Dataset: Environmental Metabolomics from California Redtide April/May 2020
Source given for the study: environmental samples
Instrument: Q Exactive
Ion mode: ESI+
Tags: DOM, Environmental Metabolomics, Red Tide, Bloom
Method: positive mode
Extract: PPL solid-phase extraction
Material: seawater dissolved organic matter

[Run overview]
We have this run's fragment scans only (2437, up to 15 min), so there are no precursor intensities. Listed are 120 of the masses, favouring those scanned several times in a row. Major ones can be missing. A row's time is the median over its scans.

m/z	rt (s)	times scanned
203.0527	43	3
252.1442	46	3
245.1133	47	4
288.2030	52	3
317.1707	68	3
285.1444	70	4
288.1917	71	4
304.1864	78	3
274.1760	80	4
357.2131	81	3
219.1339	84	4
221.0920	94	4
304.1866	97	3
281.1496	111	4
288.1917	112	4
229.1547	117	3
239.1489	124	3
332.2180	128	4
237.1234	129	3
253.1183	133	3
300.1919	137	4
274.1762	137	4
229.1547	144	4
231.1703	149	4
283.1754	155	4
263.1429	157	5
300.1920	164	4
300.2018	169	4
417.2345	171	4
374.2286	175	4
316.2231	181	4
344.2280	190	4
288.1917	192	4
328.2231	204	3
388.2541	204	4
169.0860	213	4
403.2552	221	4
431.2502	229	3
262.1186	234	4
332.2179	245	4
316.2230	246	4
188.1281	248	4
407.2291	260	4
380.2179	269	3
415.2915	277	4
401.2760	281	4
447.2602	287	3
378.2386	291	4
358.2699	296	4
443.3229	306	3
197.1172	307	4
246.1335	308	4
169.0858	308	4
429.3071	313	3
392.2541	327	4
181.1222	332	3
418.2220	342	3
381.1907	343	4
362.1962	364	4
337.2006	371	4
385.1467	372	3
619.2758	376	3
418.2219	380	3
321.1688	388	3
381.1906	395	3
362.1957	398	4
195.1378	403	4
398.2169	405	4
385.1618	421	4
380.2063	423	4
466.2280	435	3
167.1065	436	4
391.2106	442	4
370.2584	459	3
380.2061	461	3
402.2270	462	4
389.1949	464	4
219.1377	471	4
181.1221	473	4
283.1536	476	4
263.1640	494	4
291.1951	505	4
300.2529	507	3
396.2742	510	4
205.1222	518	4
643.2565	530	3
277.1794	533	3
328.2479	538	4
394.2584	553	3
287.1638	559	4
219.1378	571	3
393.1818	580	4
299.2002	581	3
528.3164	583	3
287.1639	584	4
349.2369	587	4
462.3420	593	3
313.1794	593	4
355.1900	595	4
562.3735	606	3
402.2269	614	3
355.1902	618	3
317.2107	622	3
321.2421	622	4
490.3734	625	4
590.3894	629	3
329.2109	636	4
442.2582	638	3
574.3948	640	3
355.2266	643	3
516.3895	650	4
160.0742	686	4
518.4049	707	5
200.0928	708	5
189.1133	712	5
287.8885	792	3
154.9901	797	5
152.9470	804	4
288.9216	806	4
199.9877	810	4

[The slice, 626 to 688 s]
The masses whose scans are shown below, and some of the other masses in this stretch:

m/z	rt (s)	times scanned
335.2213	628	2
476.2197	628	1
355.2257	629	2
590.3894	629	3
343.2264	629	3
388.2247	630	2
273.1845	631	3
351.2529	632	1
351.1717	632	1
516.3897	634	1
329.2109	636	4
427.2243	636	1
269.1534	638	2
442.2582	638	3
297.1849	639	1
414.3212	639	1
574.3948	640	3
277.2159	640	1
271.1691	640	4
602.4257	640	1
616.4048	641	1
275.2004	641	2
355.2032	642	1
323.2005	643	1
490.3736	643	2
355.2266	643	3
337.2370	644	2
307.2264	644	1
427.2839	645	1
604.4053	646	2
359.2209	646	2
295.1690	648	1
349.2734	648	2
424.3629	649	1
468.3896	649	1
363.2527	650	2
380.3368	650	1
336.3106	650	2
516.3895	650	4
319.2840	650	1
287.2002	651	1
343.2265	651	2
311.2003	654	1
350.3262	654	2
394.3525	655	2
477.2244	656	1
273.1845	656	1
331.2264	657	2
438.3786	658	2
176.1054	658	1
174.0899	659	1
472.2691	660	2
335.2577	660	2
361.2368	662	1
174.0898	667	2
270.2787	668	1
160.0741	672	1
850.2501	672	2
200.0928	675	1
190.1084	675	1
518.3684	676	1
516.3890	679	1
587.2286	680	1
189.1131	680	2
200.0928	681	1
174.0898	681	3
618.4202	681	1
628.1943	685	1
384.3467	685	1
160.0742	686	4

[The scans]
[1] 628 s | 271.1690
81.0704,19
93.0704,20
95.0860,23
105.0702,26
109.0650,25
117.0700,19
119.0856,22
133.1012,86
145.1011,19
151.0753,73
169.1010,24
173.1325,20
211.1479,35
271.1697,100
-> Composition C18H23O2+; not identified further.
Peaks:
m/z 81.0704 C6H9+
m/z 93.0704 C7H9+
m/z 95.0860 C7H11+
m/z 105.0702 C8H9+
m/z 109.0650 C7H9O+
m/z 117.0700 C9H9+
m/z 119.0856 C9H11+
m/z 133.1012 C10H13+
m/z 145.1011 C11H13+
m/z 151.0753 C9H11O2+
m/z 169.1010 C13H13+
m/z 173.1325 C13H17+ loss of C5H6O2
m/z 211.1479 C16H19+ loss of C2H4O2
m/z 271.1697 C18H23O2+ (precursor)

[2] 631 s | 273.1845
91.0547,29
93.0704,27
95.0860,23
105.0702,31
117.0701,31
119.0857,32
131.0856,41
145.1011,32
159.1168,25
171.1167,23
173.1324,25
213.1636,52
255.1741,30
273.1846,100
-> Composition C18H25O2+; not identified further.
Peaks:
m/z 91.0547 C7H7+
m/z 93.0704 C7H9+
m/z 95.0860 C7H11+
m/z 105.0702 C8H9+
m/z 117.0701 C9H9+
m/z 119.0857 C9H11+
m/z 131.0856 C10H11+
m/z 145.1011 C11H13+
m/z 159.1168 C12H15+
m/z 171.1167 C13H15+
m/z 173.1324 C13H17+
m/z 213.1636 C16H21+ loss of C2H4O2
m/z 255.1741 C18H23O+ loss of H2O
m/z 273.1846 C18H25O2+ (precursor)

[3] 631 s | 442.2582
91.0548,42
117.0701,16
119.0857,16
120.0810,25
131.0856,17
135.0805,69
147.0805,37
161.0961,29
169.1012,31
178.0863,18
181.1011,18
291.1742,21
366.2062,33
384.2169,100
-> Best ion formula, uncertain: C26H36NO5+.
Peaks:
m/z 91.0548 C7H7+
m/z 117.0701 C9H9+
m/z 119.0857 C9H11+
m/z 120.0810 C8H10N+
m/z 131.0856 C10H11+
m/z 135.0805 C9H11O+
m/z 147.0805 C10H11O+
m/z 161.0961 C11H13O+
m/z 169.1012 C13H13+
m/z 178.0863 C10H12NO2+
m/z 181.1011 C14H13+
m/z 291.1742 C21H23O+
m/z 366.2062 C23H28NO3+ loss of C3H8O2
m/z 384.2169 C23H30NO4+ loss of C3H6O

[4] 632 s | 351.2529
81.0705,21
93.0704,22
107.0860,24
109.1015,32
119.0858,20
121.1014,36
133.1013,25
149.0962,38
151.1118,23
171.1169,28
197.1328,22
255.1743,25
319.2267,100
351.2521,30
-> Ion C21H35O4+, likely [M+H]+ of C21H34O4; structure open.
Peaks:
m/z 81.0705 C6H9+
m/z 93.0704 C7H9+
m/z 107.0860 C8H11+
m/z 109.1015 C8H13+
m/z 119.0858 C9H11+
m/z 121.1014 C9H13+
m/z 133.1013 C10H13+
m/z 149.0962 C10H13O+
m/z 151.1118 C10H15O+
m/z 171.1169 C13H15+
m/z 255.1743 C18H23O+
m/z 319.2267 C20H31O3+ loss of CH4O
m/z 351.2521 C21H35O4+ (precursor)

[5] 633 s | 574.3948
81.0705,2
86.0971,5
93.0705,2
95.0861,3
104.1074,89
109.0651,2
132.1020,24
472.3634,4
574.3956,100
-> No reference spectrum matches. Candidate ion formulas, none certain: C30H56NO9+, score 0.79. By mass alone: 132.1020 C6H14NO2+, 104.1074 C5H14NO+, 86.0971 C5H12N+.

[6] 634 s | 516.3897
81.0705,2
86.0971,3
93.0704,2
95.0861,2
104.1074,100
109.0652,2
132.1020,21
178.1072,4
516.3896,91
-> Tentatively LDGCC 18:1, CCCCCCCCC=CCCCCCCCC(=O)OCC(O)COC(OCC[N+](C)(C)C)C(=O)[O-] or a related isomer (C28H53NO7, [M+H]+).
Peaks:
m/z 104.1074 C5H14NO+
m/z 132.1020 C6H14NO2+
m/z 178.1072 C7H16NO4+
m/z 516.3896 C28H54NO7+ (precursor)

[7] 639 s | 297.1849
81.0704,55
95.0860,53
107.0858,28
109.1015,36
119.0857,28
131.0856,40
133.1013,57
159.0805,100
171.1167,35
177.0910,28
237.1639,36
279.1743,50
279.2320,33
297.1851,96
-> Composition C20H25O2+; not identified further.
Peaks:
m/z 81.0704 C6H9+
m/z 95.0860 C7H11+
m/z 107.0858 C8H11+
m/z 109.1015 C8H13+
m/z 119.0857 C9H11+
m/z 131.0856 C10H11+
m/z 133.1013 C10H13+
m/z 159.0805 C11H11O+
m/z 171.1167 C13H15+
m/z 177.0910 C11H13O2+
m/z 237.1639 C18H21+ loss of C2H4O2
m/z 279.1743 C20H23O+ loss of H2O
m/z 297.1851 C20H25O2+ (precursor)

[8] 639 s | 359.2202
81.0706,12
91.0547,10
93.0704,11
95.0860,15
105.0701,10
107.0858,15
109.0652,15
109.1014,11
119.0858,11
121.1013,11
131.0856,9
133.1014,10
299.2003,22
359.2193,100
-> Composition C20H32NaO4+; not identified further. Another ion of the same compound would help confirm this.
Peaks:
m/z 81.0706 C6H9+
m/z 91.0547 C7H7+
m/z 93.0704 C7H9+
m/z 95.0860 C7H11+
m/z 105.0701 C8H9+
m/z 107.0858 C8H11+
m/z 109.0652 C7H9O+
m/z 109.1014 C8H13+
m/z 119.0858 C9H11+
m/z 121.1013 C9H13+
m/z 131.0856 C10H11+
m/z 133.1014 C10H13+
m/z 299.2003 C20H27O2+
m/z 359.2193 C20H32NaO4+ (precursor)

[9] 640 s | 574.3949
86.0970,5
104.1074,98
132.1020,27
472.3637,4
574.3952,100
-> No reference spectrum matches. Candidate ion formulas, none certain: C30H56NO9+, score 0.82. Assuming C30H56NO9+: fragments: 472.3637 C26H50NO6+, 132.1020 C6H14NO2+, 104.1074 C5H14NO+, 86.0970 C5H12N+.

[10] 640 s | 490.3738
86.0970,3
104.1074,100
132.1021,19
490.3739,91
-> Likely LDGCC 16:0, CCCCCCCCCCCCCCCC(=O)OCC(O)COC(OCC[N+](C)(C)C)C(=O)[O-] or a close isomer (C26H51NO7, [M+H]+).
Peaks:
m/z 104.1074 C5H14NO+
m/z 132.1021 C6H14NO2+
m/z 490.3739 C26H52NO7+ (precursor)

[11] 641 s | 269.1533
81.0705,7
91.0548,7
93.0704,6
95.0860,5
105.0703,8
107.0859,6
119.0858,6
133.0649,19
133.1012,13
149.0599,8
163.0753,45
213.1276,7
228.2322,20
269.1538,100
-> Composition C18H21O2+; not identified further.
Peaks:
m/z 81.0705 C6H9+
m/z 91.0548 C7H7+
m/z 93.0704 C7H9+
m/z 95.0860 C7H11+
m/z 105.0703 C8H9+
m/z 107.0859 C8H11+
m/z 119.0858 C9H11+
m/z 133.0649 C9H9O+
m/z 133.1012 C10H13+
m/z 149.0599 C9H9O2+
m/z 163.0753 C10H11O2+
m/z 213.1276 C15H17O+ loss of C3H4O
m/z 269.1538 C18H21O2+ (precursor)

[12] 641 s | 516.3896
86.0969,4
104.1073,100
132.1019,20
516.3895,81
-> Tentatively LDGCC 18:1, CCCCCCCCC=CCCCCCCCC(=O)OCC(O)COC(OCC[N+](C)(C)C)C(=O)[O-] or a related isomer (C28H53NO7, [M+H]+).
Peaks:
m/z 104.1073 C5H14NO+
m/z 132.1019 C6H14NO2+
m/z 516.3895 C28H54NO7+ (precursor)

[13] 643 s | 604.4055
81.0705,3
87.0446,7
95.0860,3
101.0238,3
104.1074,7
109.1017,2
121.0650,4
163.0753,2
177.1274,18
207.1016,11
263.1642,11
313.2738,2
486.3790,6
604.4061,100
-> Best ion formula, uncertain: C32H54N5O6+. The call may need more than this one scan.
Peaks:
m/z 81.0705 C6H9+
m/z 87.0446 C4H7O2+
m/z 95.0860 C7H11+
m/z 101.0238 C4H5O3+
m/z 104.1074 C5H14NO+
m/z 109.1017 C8H13+
m/z 121.0650 C8H9O+
m/z 163.0753 C10H11O2+
m/z 177.1274 C12H17O+
m/z 207.1016 C12H15O3+
m/z 263.1642 C16H23O3+
m/z 313.2738 C19H37O3+
m/z 604.4061 C32H54N5O6+ (precursor)

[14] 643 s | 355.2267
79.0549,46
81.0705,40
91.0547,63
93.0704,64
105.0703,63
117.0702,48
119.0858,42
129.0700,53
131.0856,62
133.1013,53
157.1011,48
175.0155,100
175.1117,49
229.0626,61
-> Composition C23H31O3+; not identified further.
Peaks:
m/z 79.0549 C6H7+
m/z 81.0705 C6H9+
m/z 91.0547 C7H7+
m/z 93.0704 C7H9+
m/z 105.0703 C8H9+
m/z 117.0702 C9H9+
m/z 119.0858 C9H11+
m/z 129.0700 C10H9+
m/z 131.0856 C10H11+
m/z 133.1013 C10H13+
m/z 157.1011 C12H13+
m/z 175.1117 C12H15O+

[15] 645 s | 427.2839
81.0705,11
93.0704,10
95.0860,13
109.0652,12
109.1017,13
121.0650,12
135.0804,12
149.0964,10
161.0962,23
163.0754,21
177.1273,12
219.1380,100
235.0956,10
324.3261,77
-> Ion C27H39O4+, likely [M+H]+ of C27H38O4; structure open.
Peaks:
m/z 81.0705 C6H9+
m/z 93.0704 C7H9+
m/z 95.0860 C7H11+
m/z 109.0652 C7H9O+
m/z 109.1017 C8H13+
m/z 121.0650 C8H9O+
m/z 135.0804 C9H11O+
m/z 149.0964 C10H13O+
m/z 161.0962 C11H13O+
m/z 163.0754 C10H11O2+
m/z 177.1273 C12H17O+
m/z 219.1380 C14H19O2+

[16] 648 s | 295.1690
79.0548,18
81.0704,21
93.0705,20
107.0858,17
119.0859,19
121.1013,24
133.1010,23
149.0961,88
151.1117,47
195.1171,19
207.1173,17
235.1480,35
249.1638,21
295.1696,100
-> Composition C20H23O2+; not identified further.
Peaks:
m/z 79.0548 C6H7+
m/z 81.0704 C6H9+
m/z 93.0705 C7H9+
m/z 107.0858 C8H11+
m/z 119.0859 C9H11+
m/z 121.1013 C9H13+
m/z 133.1010 C10H13+
m/z 149.0961 C10H13O+
m/z 151.1117 C10H15O+
m/z 195.1171 C15H15+
m/z 207.1173 C16H15+ loss of C4H8O2
m/z 235.1480 C18H19+ loss of C2H4O2
m/z 249.1638 C19H21+ loss of CH2O2
m/z 295.1696 C20H23O2+ (precursor)

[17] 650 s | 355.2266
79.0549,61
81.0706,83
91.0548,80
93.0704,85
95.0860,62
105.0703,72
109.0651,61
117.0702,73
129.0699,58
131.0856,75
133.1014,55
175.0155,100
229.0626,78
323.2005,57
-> Composition C23H31O3+; not identified further.
Peaks:
m/z 79.0549 C6H7+
m/z 81.0706 C6H9+
m/z 91.0548 C7H7+
m/z 93.0704 C7H9+
m/z 95.0860 C7H11+
m/z 105.0703 C8H9+
m/z 109.0651 C7H9O+
m/z 117.0702 C9H9+
m/z 129.0699 C10H9+
m/z 131.0856 C10H11+
m/z 133.1014 C10H13+
m/z 323.2005 C22H27O2+ loss of CH4O

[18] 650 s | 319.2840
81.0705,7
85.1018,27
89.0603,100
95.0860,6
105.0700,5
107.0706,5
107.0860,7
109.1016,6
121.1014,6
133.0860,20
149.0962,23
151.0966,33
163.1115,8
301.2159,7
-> Likely Triethylene Glycol Monododecyl Ether, CCCCCCCCCCCCOCCOCCOCCO or a close isomer (C18H38O4, [M+H]+). Likely class: Organooxygen compounds.
Peaks:
m/z 81.0705 C6H9+
m/z 85.1018 C6H13+
m/z 95.0860 C7H11+
m/z 105.0700 C8H9+
m/z 107.0706 C4H11O3+
m/z 107.0860 C8H11+
m/z 109.1016 C8H13+
m/z 121.1014 C9H13+
m/z 151.0966 C6H15O4+

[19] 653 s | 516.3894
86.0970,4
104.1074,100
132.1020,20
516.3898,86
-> Tentatively LDGCC 18:1, CCCCCCCCC=CCCCCCCCC(=O)OCC(O)COC(OCC[N+](C)(C)C)C(=O)[O-] or a related isomer (C28H53NO7, [M+H]+).
Peaks:
m/z 104.1074 C5H14NO+
m/z 132.1020 C6H14NO2+
m/z 516.3898 C28H54NO7+ (precursor)

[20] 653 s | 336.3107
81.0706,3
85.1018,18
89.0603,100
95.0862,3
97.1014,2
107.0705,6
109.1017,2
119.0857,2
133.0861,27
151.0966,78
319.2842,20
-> Comes out with scan 18, and together they fit one molecule, C18H38O4, as [M+H]+ there and [M+NH4]+ here. Likely Triethylene Glycol Monododecyl Ether, CCCCCCCCCCCCOCCOCCOCCO or a close isomer (C18H38O4, [M+NH4]+). Likely class: Organooxygen compounds.
Peaks:
m/z 85.1018 C6H13+
m/z 107.0705 C4H11O3+
m/z 151.0966 C6H15O4+
m/z 319.2842 C18H39O4+ loss of NH3

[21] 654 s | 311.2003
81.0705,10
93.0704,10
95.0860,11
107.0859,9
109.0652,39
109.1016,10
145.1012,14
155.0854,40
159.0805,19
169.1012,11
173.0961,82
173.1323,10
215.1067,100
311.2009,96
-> Composition C21H27O2+; not identified further.
Peaks:
m/z 81.0705 C6H9+
m/z 93.0704 C7H9+
m/z 95.0860 C7H11+
m/z 107.0859 C8H11+
m/z 109.0652 C7H9O+
m/z 109.1016 C8H13+
m/z 145.1012 C11H13+
m/z 155.0854 C12H11+
m/z 159.0805 C11H11O+
m/z 169.1012 C13H13+
m/z 173.0961 C12H13O+
m/z 173.1323 C13H17+
m/z 215.1067 C14H15O2+ loss of C7H12
m/z 311.2009 C21H27O2+ (precursor)

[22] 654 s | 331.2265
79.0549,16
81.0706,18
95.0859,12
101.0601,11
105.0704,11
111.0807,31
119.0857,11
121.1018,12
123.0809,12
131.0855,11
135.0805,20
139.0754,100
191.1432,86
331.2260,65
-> Composition C21H31O3+; not identified further.
Peaks:
m/z 79.0549 C6H7+
m/z 81.0706 C6H9+
m/z 95.0859 C7H11+
m/z 101.0601 C5H9O2+
m/z 105.0704 C8H9+
m/z 111.0807 C7H11O+
m/z 119.0857 C9H11+
m/z 121.1018 C9H13+
m/z 123.0809 C8H11O+
m/z 131.0855 C10H11+
m/z 135.0805 C9H11O+
m/z 139.0754 C8H11O2+
m/z 191.1432 C13H19O+
m/z 331.2260 C21H31O3+ (precursor)

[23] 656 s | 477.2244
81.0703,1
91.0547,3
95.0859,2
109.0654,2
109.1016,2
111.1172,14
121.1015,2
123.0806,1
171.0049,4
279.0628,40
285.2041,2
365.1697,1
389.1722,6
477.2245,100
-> Ion C27H34NaO6+, likely [M+Na]+ of C27H34O6; structure open. Likely class: Benzene and substituted derivatives.
Peaks:
m/z 91.0547 C7H7+
m/z 95.0859 C7H11+
m/z 109.0654 C7H9O+
m/z 111.1172 C8H15+
m/z 279.0628 C15H12NaO4+
m/z 389.1722 C23H26NaO4+ loss of C4H8O2
m/z 477.2245 C27H34NaO6+ (precursor)
Possible structures for C27H34O6 [M+Na]+ (probability):
CC(C)C(=O)OCC(C)(C)C(OC(=O)c1ccccc1C(=O)OCc1ccccc1)C(C)C, p=0.55
CCCC(=O)OCC(C)(C)C(OC(=O)c1ccccc1C(=O)OCc1ccccc1)C(C)C, p=0.08
CC(C)C(=O)OC(C(C)C)C(C)(C)COC(=O)c1ccccc1C(=O)OCc1ccccc1 (in silico), p=0.03
something else, p=0.34

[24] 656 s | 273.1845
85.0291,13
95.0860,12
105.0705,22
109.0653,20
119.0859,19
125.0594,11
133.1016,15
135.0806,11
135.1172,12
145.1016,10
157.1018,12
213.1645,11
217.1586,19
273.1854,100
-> Composition C18H25O2+; not identified further.
Peaks:
m/z 85.0291 C4H5O2+
m/z 95.0860 C7H11+
m/z 105.0705 C8H9+
m/z 109.0653 C7H9O+
m/z 119.0859 C9H11+
m/z 125.0594 C7H9O2+
m/z 133.1016 C10H13+
m/z 135.0806 C9H11O+
m/z 135.1172 C10H15+
m/z 145.1016 C11H13+
m/z 157.1018 C12H13+
m/z 213.1645 C16H21+ loss of C2H4O2
m/z 217.1586 C15H21O+ loss of C3H4O
m/z 273.1854 C18H25O2+ (precursor)

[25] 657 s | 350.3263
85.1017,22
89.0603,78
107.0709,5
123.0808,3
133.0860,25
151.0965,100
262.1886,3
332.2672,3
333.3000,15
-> Tentatively 2-[2-(2-tridecoxyethoxy)ethoxy]ethanol, CCCCCCCCCCCCCOCCOCCOCCO or a related isomer (C19H40O4, [M+NH4]+). Likely class: Organooxygen compounds.
Peaks:
m/z 85.1017 C6H13+
m/z 107.0709 C4H11O3+
m/z 151.0965 C6H15O4+
m/z 333.3000 C19H41O4+ loss of NH3
Possible structures for C19H40O4 [M+NH4]+ (probability):
2-[2-(2-tridecoxyethoxy)ethoxy]ethanol, CCCCCCCCCCCCCOCCOCCOCCO, p=0.43
2-[2-[2-(11-methyldodecoxy)ethoxy]ethoxy]ethanol, CC(C)CCCCCCCCCCOCCOCCOCCO, p=0.03
something else, p=0.54

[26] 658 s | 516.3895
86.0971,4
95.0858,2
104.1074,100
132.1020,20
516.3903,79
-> Tentatively LDGCC 18:1, CCCCCCCCC=CCCCCCCCC(=O)OCC(O)COC(OCC[N+](C)(C)C)C(=O)[O-] or a related isomer (C28H53NO7, [M+H]+).
Peaks:
m/z 104.1074 C5H14NO+
m/z 132.1020 C6H14NO2+
m/z 516.3903 C28H54NO7+ (precursor)

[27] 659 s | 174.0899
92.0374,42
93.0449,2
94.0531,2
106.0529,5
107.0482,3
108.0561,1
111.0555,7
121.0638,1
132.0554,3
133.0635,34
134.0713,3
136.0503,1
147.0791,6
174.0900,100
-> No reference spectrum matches. No formula scored well. Precursor loses HCN to 147.0791. By mass alone: 134.0713 C7H8N3+, 132.0554 C7H6N3+.

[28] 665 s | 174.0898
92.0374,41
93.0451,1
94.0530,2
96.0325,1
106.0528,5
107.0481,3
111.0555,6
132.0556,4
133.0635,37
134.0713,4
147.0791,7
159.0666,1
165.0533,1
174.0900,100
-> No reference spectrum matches. No formula scored well. Precursor loses HCN to 147.0791. By mass alone: 134.0713 C7H8N3+, 132.0556 C7H6N3+.

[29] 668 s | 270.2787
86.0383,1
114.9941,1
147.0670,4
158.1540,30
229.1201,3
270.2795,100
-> Composition C17H36NO+; not identified further.
Peaks:
m/z 158.1540 C9H20NO+
m/z 270.2795 C17H36NO+ (precursor)
Possible structures for C17H35NO [M+H]+ (probability):
N-octylnonanamide, CCCCCCCCNC(=O)CCCCCCCC, p=0.21
something else, p=0.79

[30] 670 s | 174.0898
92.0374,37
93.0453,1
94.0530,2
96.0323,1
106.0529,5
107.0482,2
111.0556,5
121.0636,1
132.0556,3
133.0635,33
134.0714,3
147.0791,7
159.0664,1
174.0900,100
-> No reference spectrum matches. No formula scored well. Precursor loses HCN to 147.0791. By mass alone: 134.0714 C7H8N3+, 132.0556 C7H6N3+.

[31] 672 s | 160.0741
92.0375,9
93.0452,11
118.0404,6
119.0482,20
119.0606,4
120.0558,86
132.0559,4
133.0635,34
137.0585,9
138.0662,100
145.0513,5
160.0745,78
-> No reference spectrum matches. No formula scored well. Precursor loses HCN to 133.0635. By mass alone: 120.0558 C6H6N3+, 118.0404 C6H4N3+, 93.0452 C5H5N2+.

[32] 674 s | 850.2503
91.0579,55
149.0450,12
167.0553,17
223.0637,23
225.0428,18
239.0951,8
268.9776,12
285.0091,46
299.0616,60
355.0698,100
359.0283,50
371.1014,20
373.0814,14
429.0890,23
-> Reads as siloxane background ion.

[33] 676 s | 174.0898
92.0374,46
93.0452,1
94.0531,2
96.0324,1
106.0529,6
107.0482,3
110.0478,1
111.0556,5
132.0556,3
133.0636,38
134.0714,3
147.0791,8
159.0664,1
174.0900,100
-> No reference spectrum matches. No formula scored well. Precursor loses HCN to 147.0791. By mass alone: 134.0714 C7H8N3+, 132.0556 C7H6N3+.

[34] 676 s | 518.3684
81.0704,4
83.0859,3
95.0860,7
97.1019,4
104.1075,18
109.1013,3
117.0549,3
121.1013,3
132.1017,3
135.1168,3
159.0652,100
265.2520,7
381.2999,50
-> Ion C27H52NO8+, likely [M+NH4]+ of C27H48O8; structure open.
Peaks:
m/z 95.0860 C7H11+
m/z 159.0652 C7H11O4+
m/z 265.2520 C18H33O+
m/z 381.2999 C23H41O4+
Possible structures for C27H48O8 [M+NH4]+ (probability):
2,3-diacetyloxypropyl 12-acetyloxyoctadecanoate, CCCCCCC(CCCCCCCCCCC(=O)OCC(COC(C)=O)OC(C)=O)OC(C)=O, p=0.45
1,3-diacetyloxypropan-2-yl 12-acetyloxyoctadecanoate, CCCCCCC(CCCCCCCCCCC(=O)OC(COC(C)=O)COC(C)=O)OC(C)=O, p=0.07
CCCCCCCC(CCCCCCCCCC(=O)OCC(COC(C)=O)OC(C)=O)OC(C)=O, p=0.06
2,3-diacetyloxypropyl 9-acetyloxyoctadecanoate, CCCCCCCCCC(CCCCCCCC(=O)OCC(COC(C)=O)OC(C)=O)OC(C)=O, p=0.04
1,3-diacetyloxypropan-2-yl 10-acetyloxyoctadecanoate, CCCCCCCCC(CCCCCCCCC(=O)OC(COC(C)=O)COC(C)=O)OC(C)=O, p=0.03
something else, p=0.35

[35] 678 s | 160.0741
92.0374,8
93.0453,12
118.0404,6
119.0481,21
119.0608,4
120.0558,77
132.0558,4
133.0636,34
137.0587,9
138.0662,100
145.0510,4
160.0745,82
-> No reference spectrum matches. No formula scored well. Precursor loses HCN to 133.0636. By mass alone: 120.0558 C6H6N3+, 118.0404 C6H4N3+, 93.0453 C5H5N2+.

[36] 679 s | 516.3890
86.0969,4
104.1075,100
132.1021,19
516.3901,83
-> Tentatively LDGCC 18:1, CCCCCCCCC=CCCCCCCCC(=O)OCC(O)COC(OCC[N+](C)(C)C)C(=O)[O-] or a related isomer (C28H53NO7, [M+H]+).
Peaks:
m/z 104.1075 C5H14NO+
m/z 132.1021 C6H14NO2+
m/z 516.3901 C28H54NO7+ (precursor)

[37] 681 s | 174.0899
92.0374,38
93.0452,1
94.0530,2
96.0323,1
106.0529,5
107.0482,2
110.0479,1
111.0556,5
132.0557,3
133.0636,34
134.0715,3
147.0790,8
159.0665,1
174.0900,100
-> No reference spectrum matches. No formula scored well. Precursor loses HCN to 147.0790. By mass alone: 134.0715 C7H8N3+, 132.0557 C7H6N3+.

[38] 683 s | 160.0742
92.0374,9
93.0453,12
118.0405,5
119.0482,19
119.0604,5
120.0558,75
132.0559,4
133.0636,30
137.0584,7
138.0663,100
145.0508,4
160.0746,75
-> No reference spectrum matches. No formula scored well. Precursor loses HCN to 133.0636. By mass alone: 120.0558 C6H6N3+, 118.0405 C6H4N3+, 93.0453 C5H5N2+.

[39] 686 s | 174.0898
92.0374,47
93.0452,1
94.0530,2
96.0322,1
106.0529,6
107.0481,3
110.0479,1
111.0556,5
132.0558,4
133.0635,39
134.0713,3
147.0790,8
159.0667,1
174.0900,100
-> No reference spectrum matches. No formula scored well. Precursor loses HCN to 147.0790. By mass alone: 134.0713 C7H8N3+, 132.0558 C7H6N3+.

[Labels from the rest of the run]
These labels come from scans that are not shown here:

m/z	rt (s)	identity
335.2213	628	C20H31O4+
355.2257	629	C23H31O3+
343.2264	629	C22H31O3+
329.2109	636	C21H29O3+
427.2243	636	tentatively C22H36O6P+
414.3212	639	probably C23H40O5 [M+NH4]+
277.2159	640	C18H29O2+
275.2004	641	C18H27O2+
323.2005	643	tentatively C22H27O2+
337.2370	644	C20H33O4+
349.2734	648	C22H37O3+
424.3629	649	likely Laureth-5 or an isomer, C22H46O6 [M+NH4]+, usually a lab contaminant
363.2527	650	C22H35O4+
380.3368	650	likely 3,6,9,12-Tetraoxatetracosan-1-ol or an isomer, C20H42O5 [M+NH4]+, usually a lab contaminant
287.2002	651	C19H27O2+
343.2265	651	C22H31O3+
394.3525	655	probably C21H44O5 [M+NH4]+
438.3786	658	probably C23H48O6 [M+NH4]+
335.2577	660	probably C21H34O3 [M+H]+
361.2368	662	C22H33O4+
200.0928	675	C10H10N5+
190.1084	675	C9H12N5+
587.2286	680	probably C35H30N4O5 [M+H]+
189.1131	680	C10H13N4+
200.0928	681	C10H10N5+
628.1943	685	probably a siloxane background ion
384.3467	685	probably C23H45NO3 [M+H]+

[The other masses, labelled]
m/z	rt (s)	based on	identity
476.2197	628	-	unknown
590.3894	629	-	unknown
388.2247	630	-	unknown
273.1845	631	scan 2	C18H25O2+
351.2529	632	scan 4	probably C21H34O4 [M+H]+
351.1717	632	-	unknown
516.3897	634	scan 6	tentatively LDGCC 18:1 or an isomer, C28H53NO7 [M+H]+
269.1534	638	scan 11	C18H21O2+
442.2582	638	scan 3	tentatively C26H36NO5+
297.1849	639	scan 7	C20H25O2+
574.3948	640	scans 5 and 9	unknown
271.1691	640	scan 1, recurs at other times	C18H23O2+ (perhaps background, or a peak's tail)
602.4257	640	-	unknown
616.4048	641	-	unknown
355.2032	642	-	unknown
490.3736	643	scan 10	likely LDGCC 16:0 or an isomer, C26H51NO7 [M+H]+
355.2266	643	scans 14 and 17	C23H31O3+
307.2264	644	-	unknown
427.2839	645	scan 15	probably C27H38O4 [M+H]+
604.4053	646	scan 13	tentatively C32H54N5O6+
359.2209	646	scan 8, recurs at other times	probably C20H32NaO4+ (perhaps background, or a peak's tail)
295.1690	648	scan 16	C20H23O2+
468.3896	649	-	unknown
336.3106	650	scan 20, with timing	probably [M+NH4]+ of the molecule that gives 319.2840 (likely Triethylene Glycol Monododecyl Ether or an isomer), usually a lab contaminant
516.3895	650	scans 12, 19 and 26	tentatively LDGCC 18:1 or an isomer, C28H53NO7 [M+H]+
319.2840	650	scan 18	likely Triethylene Glycol Monododecyl Ether or an isomer, C18H38O4 [M+H]+, usually a lab contaminant
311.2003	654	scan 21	C21H27O2+
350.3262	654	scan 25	tentatively 2-[2-(2-tridecoxyethoxy)ethoxy]ethanol or an isomer, C19H40O4 [M+NH4]+, usually a lab contaminant
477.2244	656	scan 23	probably C27H34O6 [M+Na]+
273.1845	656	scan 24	C18H25O2+
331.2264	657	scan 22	C21H31O3+
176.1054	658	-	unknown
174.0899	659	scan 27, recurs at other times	unknown (perhaps background, or a peak's tail)
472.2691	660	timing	probably [M+NH4]+ of the molecule that gives 477.2244 (C27H34O6)
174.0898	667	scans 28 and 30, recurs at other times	unknown (perhaps background, or a peak's tail)
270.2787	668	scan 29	C17H36NO+
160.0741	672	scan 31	unknown
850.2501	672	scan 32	probably a siloxane background ion
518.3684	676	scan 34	probably C27H48O8 [M+NH4]+
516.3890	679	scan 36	tentatively LDGCC 18:1 or an isomer, C28H53NO7 [M+H]+
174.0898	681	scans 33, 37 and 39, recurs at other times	unknown (perhaps background, or a peak's tail)
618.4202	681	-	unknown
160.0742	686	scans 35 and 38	unknown

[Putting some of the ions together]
- At 650 s, 2 masses probably come from one molecule, likely Triethylene Glycol Monododecyl Ether or an isomer (C18H38O4), usually a lab contaminant: 319.2840 [M+H]+ and 336.3106 [M+NH4]+.
- At 656 s, 2 masses probably come from one molecule, C27H34O6: 477.2244 [M+Na]+ and 472.2691 [M+NH4]+.